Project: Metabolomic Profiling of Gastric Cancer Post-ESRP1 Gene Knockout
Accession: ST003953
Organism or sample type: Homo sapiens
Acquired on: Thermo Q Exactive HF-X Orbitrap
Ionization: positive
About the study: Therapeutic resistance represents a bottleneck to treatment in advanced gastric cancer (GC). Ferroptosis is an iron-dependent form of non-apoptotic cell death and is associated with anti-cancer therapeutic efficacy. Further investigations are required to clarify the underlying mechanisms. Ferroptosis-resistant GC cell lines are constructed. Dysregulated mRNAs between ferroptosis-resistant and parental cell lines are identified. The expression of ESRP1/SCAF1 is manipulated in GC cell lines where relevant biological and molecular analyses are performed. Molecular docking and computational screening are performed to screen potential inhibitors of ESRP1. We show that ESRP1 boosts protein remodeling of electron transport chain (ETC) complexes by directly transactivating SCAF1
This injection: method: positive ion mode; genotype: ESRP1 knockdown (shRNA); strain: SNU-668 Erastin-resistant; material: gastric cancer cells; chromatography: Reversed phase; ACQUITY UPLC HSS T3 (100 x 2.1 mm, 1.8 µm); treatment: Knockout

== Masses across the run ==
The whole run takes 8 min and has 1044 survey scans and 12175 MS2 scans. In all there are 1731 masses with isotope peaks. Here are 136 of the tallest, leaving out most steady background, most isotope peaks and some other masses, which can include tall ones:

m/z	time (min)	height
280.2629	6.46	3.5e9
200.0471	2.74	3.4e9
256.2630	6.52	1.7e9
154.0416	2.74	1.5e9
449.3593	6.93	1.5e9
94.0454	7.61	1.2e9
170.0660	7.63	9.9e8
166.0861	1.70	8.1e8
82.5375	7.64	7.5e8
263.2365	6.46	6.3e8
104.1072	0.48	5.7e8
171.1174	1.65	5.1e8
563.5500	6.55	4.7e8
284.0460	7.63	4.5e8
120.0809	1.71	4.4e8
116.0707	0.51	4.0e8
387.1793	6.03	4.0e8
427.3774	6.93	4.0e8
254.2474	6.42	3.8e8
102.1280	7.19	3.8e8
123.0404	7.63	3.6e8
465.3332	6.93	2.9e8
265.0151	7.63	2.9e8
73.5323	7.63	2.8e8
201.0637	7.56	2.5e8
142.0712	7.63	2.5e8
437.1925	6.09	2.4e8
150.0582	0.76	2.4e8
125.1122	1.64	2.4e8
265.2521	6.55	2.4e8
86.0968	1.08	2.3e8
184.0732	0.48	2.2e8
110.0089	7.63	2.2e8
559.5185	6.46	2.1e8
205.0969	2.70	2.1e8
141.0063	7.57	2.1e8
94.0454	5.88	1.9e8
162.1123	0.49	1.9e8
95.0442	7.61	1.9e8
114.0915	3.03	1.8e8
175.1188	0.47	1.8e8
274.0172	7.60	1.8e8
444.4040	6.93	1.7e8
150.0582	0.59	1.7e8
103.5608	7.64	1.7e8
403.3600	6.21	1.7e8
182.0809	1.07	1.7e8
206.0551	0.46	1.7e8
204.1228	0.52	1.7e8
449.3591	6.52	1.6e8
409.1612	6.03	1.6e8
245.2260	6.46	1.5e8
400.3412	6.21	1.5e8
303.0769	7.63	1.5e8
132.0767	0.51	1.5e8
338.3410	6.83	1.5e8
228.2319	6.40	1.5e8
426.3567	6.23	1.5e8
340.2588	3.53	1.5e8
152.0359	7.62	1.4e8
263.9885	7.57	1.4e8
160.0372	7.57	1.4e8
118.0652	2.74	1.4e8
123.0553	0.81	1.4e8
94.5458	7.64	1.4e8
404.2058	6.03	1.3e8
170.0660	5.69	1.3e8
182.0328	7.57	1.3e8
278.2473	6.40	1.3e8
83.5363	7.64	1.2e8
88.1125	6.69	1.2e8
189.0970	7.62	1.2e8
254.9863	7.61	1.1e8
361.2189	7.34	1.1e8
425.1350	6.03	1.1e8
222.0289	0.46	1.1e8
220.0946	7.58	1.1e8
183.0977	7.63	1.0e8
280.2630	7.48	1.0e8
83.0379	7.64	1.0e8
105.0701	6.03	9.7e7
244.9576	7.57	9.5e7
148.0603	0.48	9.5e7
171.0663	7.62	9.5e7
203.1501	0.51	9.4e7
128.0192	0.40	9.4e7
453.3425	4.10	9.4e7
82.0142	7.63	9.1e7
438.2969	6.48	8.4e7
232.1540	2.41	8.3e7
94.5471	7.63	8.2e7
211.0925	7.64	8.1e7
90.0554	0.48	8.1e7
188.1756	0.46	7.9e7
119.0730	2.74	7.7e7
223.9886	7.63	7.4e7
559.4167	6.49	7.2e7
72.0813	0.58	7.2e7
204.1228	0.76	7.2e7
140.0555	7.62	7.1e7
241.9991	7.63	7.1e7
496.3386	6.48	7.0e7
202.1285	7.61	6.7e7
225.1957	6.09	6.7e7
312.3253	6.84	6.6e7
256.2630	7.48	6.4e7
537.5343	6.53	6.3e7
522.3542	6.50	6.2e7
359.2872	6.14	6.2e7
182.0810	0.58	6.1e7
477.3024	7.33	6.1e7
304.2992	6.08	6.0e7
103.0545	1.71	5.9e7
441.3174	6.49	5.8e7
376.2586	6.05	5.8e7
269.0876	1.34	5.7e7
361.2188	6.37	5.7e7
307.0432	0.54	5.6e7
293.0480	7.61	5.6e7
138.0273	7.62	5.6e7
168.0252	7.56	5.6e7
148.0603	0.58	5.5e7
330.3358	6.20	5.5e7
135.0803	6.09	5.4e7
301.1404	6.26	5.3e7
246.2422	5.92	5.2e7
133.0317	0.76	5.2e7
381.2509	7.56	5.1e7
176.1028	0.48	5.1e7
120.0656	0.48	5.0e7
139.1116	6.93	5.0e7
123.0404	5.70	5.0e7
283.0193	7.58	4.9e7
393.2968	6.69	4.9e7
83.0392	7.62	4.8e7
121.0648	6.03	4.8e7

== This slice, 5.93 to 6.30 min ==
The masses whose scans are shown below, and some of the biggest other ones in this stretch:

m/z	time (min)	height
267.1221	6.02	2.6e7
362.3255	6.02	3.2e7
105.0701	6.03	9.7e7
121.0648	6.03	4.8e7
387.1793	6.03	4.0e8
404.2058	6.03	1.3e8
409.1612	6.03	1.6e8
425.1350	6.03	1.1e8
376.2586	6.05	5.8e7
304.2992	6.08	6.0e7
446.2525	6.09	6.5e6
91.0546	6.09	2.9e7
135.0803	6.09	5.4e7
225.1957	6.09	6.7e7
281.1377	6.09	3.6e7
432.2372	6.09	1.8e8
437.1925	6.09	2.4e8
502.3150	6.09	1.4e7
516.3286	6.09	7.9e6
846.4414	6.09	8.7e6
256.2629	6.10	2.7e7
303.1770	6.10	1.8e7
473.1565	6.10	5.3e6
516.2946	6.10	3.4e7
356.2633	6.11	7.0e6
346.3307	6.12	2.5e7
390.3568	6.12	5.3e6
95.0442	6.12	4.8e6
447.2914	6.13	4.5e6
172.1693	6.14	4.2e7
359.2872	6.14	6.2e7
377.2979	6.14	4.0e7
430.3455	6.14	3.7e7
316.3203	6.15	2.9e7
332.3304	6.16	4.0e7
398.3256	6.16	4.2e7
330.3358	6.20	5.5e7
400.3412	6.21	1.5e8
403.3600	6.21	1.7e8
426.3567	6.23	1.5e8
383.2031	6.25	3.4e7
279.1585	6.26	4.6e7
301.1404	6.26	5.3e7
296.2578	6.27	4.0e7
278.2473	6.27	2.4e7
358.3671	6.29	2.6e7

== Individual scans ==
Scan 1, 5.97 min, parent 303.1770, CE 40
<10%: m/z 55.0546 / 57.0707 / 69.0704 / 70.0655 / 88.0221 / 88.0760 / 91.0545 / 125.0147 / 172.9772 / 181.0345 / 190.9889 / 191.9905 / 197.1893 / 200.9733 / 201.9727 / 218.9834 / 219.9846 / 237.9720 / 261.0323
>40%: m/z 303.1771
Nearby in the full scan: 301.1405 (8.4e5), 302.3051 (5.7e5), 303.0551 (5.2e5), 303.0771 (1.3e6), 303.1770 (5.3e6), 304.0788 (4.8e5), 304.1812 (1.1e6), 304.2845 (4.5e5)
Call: Best ion formula, uncertain: C13H28NaO6+. Another ion of the same compound would help confirm this.

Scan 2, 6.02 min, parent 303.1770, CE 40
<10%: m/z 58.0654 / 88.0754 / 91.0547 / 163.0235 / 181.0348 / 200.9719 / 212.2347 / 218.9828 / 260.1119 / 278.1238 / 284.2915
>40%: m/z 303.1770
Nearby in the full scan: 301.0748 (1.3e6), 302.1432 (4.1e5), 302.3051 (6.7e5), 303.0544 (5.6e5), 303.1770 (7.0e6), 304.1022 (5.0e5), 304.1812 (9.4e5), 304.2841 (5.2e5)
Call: Best ion formula, uncertain: C13H28NaO6+. Another ion of the same compound would help confirm this.

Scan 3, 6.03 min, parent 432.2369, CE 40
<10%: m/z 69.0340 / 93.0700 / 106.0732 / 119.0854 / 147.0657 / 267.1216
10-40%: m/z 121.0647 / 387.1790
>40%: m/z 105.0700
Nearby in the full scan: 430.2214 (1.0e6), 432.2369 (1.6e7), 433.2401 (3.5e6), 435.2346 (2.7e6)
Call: Best ion formula, uncertain: C24H34NO6+. (p = 0.85).
Peak formulas, by exact mass:
  69.0340 C4H5O+
  93.0700 C7H9+
  105.0700 C8H9+
  119.0854 C9H11+
  121.0647 C8H9O+
  147.0657 C6H11O4+

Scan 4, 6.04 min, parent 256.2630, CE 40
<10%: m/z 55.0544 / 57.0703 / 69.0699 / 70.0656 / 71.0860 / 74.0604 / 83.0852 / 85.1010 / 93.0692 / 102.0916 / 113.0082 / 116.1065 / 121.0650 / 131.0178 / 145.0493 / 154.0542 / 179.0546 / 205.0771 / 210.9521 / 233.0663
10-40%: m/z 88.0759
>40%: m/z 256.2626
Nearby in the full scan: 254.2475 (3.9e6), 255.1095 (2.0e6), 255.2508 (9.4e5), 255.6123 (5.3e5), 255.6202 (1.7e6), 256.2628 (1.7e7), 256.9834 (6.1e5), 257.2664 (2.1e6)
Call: [M+H]+ of C16H33NO; probably Palmitamide, CCCCCCCCCCCCCCCC(N)=O or a near isomer. (p = 0.84).
Peak formulas, by exact mass:
  55.0544 C4H7+
  57.0703 C4H9+ loss of C12H25NO
  69.0699 C5H9+ loss of C11H25NO
  70.0656 C4H8N+ loss of C12H26O
  71.0860 C5H11+ loss of C11H23NO
  74.0604 C3H8NO+ loss of C13H26
  83.0852 C6H11+ loss of C10H23NO
  85.1010 C6H13+ loss of C10H21NO
  88.0759 C4H10NO+ loss of C12H24
  93.0692 C7H9+
  102.0916 C5H12NO+ loss of C11H22
  116.1065 C6H14NO+ loss of C10H20
  256.2626 C16H34NO+ precursor

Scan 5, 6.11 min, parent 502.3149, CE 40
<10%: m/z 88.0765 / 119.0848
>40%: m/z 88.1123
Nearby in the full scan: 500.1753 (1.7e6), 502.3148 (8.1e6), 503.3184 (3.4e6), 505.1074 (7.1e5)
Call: By mass alone: 88.1123 C5H14N+. Candidate ion formulas, none certain: C29H44NO6+ 0.42. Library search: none.

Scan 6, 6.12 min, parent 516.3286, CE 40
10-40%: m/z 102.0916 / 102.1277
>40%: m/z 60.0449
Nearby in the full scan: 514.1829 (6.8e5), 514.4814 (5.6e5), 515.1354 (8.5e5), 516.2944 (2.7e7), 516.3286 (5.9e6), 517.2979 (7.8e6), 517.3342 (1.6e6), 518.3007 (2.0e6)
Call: Best ion formula, uncertain: C28H47NNaO6+. Another ion of the same compound would help confirm this. (p = 0.52) The spectrum may be mixed.
Peak formulas, by exact mass:
  60.0449 C2H6NO+
  102.0916 C5H12NO+
  102.1277 C6H16N+

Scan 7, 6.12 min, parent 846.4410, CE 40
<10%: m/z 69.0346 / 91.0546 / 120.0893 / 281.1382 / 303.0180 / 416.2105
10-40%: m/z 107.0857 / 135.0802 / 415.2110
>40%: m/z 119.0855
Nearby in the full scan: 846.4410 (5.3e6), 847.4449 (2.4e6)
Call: By mass alone: 119.0855 C9H11+, 107.0857 C8H11+, 91.0546 C7H7+. No confident formula. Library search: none.

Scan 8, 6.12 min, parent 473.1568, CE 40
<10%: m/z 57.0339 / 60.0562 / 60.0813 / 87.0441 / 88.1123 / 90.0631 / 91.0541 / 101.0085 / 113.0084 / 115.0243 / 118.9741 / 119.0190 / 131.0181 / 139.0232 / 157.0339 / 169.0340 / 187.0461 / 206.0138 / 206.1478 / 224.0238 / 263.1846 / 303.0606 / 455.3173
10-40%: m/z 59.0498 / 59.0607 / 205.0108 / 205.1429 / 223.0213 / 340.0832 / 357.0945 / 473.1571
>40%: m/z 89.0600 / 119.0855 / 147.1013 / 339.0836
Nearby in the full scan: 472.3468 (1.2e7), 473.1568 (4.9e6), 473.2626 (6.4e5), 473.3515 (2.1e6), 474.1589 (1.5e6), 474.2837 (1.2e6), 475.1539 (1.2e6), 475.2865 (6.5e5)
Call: Candidate ion formulas, none certain: C19H26N6NaO5S+ 0.53. If right, neutral C19H26N6O5S, [M+Na]+. If C19H26N6NaO5S+: fragments: 357.0945 C10H18N6NaO5S+, 340.0832 C14H15N5NaO2S+, 187.0461 C5H7N4O4+, 147.1013 C7H15O3+, 119.0855 C9H11+, 118.9741 C4NaO3+, 91.0541 C7H7+, 88.1123 C5H14N+, 87.0441 C4H7O2+, 60.0813 C3H10N+, 59.0607 C2H7N2+, 59.0498 C3H7O+, 57.0339 C3H5O+. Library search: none.

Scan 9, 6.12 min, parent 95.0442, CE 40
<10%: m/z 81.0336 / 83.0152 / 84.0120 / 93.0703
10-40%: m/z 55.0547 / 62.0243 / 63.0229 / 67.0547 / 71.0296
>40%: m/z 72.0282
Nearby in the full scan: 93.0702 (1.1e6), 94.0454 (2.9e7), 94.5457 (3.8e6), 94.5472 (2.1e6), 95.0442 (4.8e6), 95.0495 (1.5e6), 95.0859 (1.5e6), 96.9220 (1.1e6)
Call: No confident formula. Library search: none. The spectrum may be mixed.

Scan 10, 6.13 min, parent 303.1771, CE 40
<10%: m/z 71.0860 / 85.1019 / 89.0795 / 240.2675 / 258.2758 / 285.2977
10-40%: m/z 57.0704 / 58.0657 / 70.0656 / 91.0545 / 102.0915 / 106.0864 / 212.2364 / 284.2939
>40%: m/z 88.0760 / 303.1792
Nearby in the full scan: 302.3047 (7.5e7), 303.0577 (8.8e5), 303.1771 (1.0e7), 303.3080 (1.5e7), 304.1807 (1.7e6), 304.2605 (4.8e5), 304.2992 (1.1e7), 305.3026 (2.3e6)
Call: By mass alone: 106.0864 C4H12NO2+, 102.0915 C5H12NO+, 91.0545 C7H7+, 88.0760 C4H10NO+, 85.1019 C6H13+, 71.0860 C5H11+, 70.0656 C4H8N+, 58.0657 C3H8N+, 57.0704 C4H9+. Often a marker: 91.0545 (benzyl or tropylium), 70.0656 (proline immonium); isomers are possible. No confident formula. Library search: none. The spectrum may be mixed.

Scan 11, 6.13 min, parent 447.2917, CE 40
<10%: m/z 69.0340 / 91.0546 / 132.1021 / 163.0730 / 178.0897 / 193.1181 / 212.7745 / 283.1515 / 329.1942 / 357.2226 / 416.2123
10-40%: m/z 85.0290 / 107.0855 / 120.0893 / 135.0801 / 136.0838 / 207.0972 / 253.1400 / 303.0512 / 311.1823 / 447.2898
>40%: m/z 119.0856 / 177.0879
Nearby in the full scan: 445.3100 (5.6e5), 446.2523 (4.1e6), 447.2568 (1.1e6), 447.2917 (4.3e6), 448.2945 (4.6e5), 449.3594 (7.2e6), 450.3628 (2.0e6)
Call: By mass alone: 132.1021 C6H14NO2+, 119.0856 C9H11+, 107.0855 C8H11+, 91.0546 C7H7+, 85.0290 C4H5O2+, 69.0340 C4H5O+. No confident formula. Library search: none.

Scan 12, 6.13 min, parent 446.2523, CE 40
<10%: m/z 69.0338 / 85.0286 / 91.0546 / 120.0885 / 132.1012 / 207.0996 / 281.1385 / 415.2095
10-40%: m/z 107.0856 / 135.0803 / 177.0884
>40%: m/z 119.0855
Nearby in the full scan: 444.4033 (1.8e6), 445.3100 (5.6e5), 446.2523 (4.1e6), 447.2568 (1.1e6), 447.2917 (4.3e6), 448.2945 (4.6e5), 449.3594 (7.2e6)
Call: Ion C25H36NO6+, likely [M+NH4]+ of C25H32O6; structure open. This scan alone may not settle the call. (p = 0.84).
Peak formulas, by exact mass:
  69.0338 C4H5O+
  85.0286 C4H5O2+
  91.0546 C7H7+
  107.0856 C8H11+
  119.0855 C9H11+
  135.0803 C9H11O+
  281.1385 C15H21O5+ loss of C10H15NO
Structure candidates for C25H32O6 [M+NH4]+, most likely first:
  Cc1ccc(C2OC(C(O)CO)C3OC(c4ccc(C)c(C)c4)OC(C)C3O2)cc1C (0.12)
  Cc1ccc(C2OC3COC(c4ccc(C(C)C)cc4)OC3C(C(O)CO)O2)cc1C (0.08)
  Cc1ccc(C2OCC3OC(c4ccc(C(C)C)cc4)OC(C(O)CO)C3O2)cc1C (0.05)
  none of these (0.75)

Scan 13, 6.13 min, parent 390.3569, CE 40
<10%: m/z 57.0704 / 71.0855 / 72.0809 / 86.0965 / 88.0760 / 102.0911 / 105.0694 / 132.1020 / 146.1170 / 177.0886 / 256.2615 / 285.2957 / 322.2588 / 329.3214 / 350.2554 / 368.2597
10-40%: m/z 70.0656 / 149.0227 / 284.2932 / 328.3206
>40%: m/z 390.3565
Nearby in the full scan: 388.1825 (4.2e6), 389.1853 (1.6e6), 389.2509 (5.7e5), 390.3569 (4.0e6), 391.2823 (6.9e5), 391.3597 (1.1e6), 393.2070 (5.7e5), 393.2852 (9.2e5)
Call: [M+H]+ of C22H47NO4; probably CCCCCCCCCCCCCCN(CCOCCO)CCOCCO or a near isomer. (p = 0.73).
Peak formulas, by exact mass:
  57.0704 C4H9+
  70.0656 C4H8N+
  71.0855 C5H11+
  72.0809 C4H10N+
  86.0965 C5H12N+
  88.0760 C4H10NO+
  102.0911 C5H12NO+
  105.0694 C8H9+
  132.1020 C6H14NO2+
  146.1170 C7H16NO2+
  328.3206 C20H42NO2+ loss of C2H6O2
  390.3565 C22H48NO4+ precursor

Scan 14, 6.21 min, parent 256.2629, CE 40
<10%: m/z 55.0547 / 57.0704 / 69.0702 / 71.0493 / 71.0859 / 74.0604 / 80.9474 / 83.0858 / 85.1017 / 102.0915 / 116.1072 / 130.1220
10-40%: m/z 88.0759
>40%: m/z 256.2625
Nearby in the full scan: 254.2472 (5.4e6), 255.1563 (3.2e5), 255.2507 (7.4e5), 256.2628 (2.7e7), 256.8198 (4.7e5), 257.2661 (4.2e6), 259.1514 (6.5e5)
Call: C16H33NO, seen as [M+H]+. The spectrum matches Palmitamide, CCCCCCCCCCCCCCCC(N)=O (MSI level 2). Branching and double-bond position are not determined by this spectrum.
Peak formulas, by exact mass:
  55.0547 C4H7+
  57.0704 C4H9+ loss of C12H25NO
  69.0702 C5H9+ loss of C11H25NO
  71.0493 C4H7O+ loss of C12H27N
  71.0859 C5H11+ loss of C11H23NO
  74.0604 C3H8NO+ loss of C13H26
  83.0858 C6H11+ loss of C10H23NO
  85.1017 C6H13+ loss of C10H21NO
  88.0759 C4H10NO+ loss of C12H24
  102.0915 C5H12NO+ loss of C11H22
  116.1072 C6H14NO+ loss of C10H20
  130.1220 C7H16NO+ loss of C9H18
  256.2625 C16H34NO+ precursor

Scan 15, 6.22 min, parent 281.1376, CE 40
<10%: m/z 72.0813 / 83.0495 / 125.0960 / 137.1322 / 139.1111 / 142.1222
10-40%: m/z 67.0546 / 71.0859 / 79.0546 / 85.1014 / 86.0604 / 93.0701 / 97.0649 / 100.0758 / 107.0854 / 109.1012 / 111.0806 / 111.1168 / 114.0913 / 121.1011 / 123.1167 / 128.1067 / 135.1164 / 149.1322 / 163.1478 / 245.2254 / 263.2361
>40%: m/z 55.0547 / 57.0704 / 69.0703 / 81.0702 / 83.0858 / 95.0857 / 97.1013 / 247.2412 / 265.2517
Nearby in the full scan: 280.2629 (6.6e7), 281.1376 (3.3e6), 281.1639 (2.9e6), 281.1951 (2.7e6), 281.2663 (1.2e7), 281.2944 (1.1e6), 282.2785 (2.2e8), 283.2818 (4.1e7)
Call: Ion formula C15H21O5+; adduct and structure open. Possibly formed in the source. (p = 0.99).
Peak formulas, by exact mass:
  55.0547 C4H7+
  57.0704 C4H9+
  67.0546 C5H7+
  69.0703 C5H9+
  71.0859 C5H11+
  79.0546 C6H7+
  81.0702 C6H9+
  83.0495 C5H7O+ loss of C10H14O4
  83.0858 C6H11+ loss of C9H10O5
  85.1014 C6H13+ loss of C9H8O5
  93.0701 C7H9+ loss of C8H12O5
  95.0857 C7H11+ loss of C8H10O5
  97.0649 C6H9O+ loss of C9H12O4
  97.1013 C7H13+ loss of C8H8O5
  107.0854 C8H11+ loss of C7H10O5
  109.1012 C8H13+ loss of C7H8O5
  111.0806 C7H11O+ loss of C8H10O4
  111.1168 C8H15+ loss of C7H6O5
  121.1011 C9H13+ loss of C6H8O5
  123.1167 C9H15+ loss of C6H6O5
  125.0960 C8H13O+ loss of C7H8O4
  135.1164 C10H15+ loss of C5H6O5
  137.1322 C10H17+ loss of C5H4O5
  139.1111 C9H15O+ loss of C6H6O4
  149.1322 C11H17+ loss of C4H4O5
  163.1478 C12H19+ loss of C3H2O5

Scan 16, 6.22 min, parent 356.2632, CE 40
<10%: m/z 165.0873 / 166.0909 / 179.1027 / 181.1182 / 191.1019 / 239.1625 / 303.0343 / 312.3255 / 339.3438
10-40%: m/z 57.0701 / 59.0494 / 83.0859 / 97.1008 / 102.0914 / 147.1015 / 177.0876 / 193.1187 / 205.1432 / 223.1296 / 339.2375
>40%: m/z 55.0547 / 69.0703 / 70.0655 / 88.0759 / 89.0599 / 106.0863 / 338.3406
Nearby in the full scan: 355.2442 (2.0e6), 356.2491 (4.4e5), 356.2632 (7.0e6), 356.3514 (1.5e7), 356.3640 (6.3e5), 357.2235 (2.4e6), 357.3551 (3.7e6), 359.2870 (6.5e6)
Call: Best ion formula, uncertain: C16H38NO7+. (p = 0.53) The spectrum may be mixed.
Peak formulas, by exact mass:
  55.0547 C4H7+
  57.0701 C4H9+
  59.0494 C3H7O+
  69.0703 C5H9+
  83.0859 C6H11+
  89.0599 C4H9O2+
  97.1008 C7H13+
  147.1015 C7H15O3+
  339.2375 C16H35O7+ loss of NH3

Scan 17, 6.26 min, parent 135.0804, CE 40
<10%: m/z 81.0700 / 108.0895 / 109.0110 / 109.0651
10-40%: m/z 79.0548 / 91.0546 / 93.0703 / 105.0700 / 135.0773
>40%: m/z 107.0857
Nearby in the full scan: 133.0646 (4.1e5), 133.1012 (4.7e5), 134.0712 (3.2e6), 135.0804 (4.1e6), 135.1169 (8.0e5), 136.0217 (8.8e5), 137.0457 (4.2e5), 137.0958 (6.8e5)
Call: Ion formula C9H11O+; adduct and structure open. Possibly formed in the source. (p = 1.00).
Peak formulas, by exact mass:
  79.0548 C6H7+ loss of C3H4O
  81.0700 C6H9+ loss of C3H2O
  91.0546 C7H7+ loss of C2H4O
  93.0703 C7H9+ loss of C2H2O
  105.0700 C8H9+ loss of CH2O
  107.0857 C8H11+ loss of CO
  109.0651 C7H9O+ loss of C2H2

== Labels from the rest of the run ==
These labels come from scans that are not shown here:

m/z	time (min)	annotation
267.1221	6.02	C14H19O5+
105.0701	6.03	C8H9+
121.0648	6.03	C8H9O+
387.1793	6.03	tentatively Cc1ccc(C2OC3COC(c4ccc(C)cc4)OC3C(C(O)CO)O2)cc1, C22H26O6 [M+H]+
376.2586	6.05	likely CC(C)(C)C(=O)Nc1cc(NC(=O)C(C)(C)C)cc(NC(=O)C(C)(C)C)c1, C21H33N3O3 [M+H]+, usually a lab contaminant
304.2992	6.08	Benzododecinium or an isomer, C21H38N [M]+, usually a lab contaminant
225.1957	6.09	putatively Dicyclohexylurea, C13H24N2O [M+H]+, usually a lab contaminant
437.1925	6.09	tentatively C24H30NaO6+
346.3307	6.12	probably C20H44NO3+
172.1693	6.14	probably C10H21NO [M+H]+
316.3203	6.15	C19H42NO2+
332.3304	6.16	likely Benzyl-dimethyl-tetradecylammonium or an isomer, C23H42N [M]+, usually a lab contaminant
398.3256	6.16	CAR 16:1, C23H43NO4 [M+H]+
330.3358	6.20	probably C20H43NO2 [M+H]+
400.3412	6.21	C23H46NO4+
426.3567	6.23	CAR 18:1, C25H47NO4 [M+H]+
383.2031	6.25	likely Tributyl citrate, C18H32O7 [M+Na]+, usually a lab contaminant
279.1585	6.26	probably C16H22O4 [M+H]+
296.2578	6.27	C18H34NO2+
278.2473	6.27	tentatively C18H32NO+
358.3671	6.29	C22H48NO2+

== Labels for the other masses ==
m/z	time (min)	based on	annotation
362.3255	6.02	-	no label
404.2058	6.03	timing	probably [M+NH4]+ of the molecule that gives 387.1793 (C22H26O6)
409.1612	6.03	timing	probably [M+Na]+ of the molecule that gives 387.1793 (C22H26O6)
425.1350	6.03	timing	probably [M+K]+ of the molecule that gives 387.1793 (C22H26O6)
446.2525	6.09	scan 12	probably C25H32O6 [M+NH4]+
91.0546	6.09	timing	probably an in-source fragment of the molecule that gives 135.0803 (C9H11O+)
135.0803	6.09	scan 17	C9H11O+
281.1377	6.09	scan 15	C15H21O5+
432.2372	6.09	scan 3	tentatively C24H34NO6+
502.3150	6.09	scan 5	no label
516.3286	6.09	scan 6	tentatively C28H47NNaO6+ (the spectrum may be mixed)
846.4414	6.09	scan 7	no label
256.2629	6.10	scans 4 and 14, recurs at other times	likely Palmitamide or an isomer, C16H33NO [M+H]+, usually a lab contaminant (perhaps background, or a peak's tail)
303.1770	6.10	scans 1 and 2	tentatively C13H28NaO6+
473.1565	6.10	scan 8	no label
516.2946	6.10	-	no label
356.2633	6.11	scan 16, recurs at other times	tentatively C16H38NO7+ (the spectrum may be mixed) (perhaps background, or a peak's tail)
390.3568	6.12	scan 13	likely CCCCCCCCCCCCCCN(CCOCCO)CCOCCO or an isomer, C22H47NO4 [M+H]+, usually a lab contaminant
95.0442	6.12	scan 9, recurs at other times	no label (perhaps background, or a peak's tail)
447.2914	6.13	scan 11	no label
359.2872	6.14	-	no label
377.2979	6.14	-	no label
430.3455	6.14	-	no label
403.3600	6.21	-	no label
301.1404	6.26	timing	probably [M+Na]+ of the molecule that gives 279.1585 (C16H22O4)

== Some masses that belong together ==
- At 6.03 min, 4 masses probably come from one molecule, tentatively Cc1ccc(C2OC3COC(c4ccc(C)cc4)OC3C(C(O)CO)O2)cc1 (C22H26O6): 387.1793 [M+H]+, 409.1612 [M+Na]+, 404.2058 [M+NH4]+ and 425.1350 [M+K]+.
- At 6.26 min, 2 masses probably come from one molecule, C16H22O4: 279.1585 [M+H]+ and 301.1404 [M+Na]+.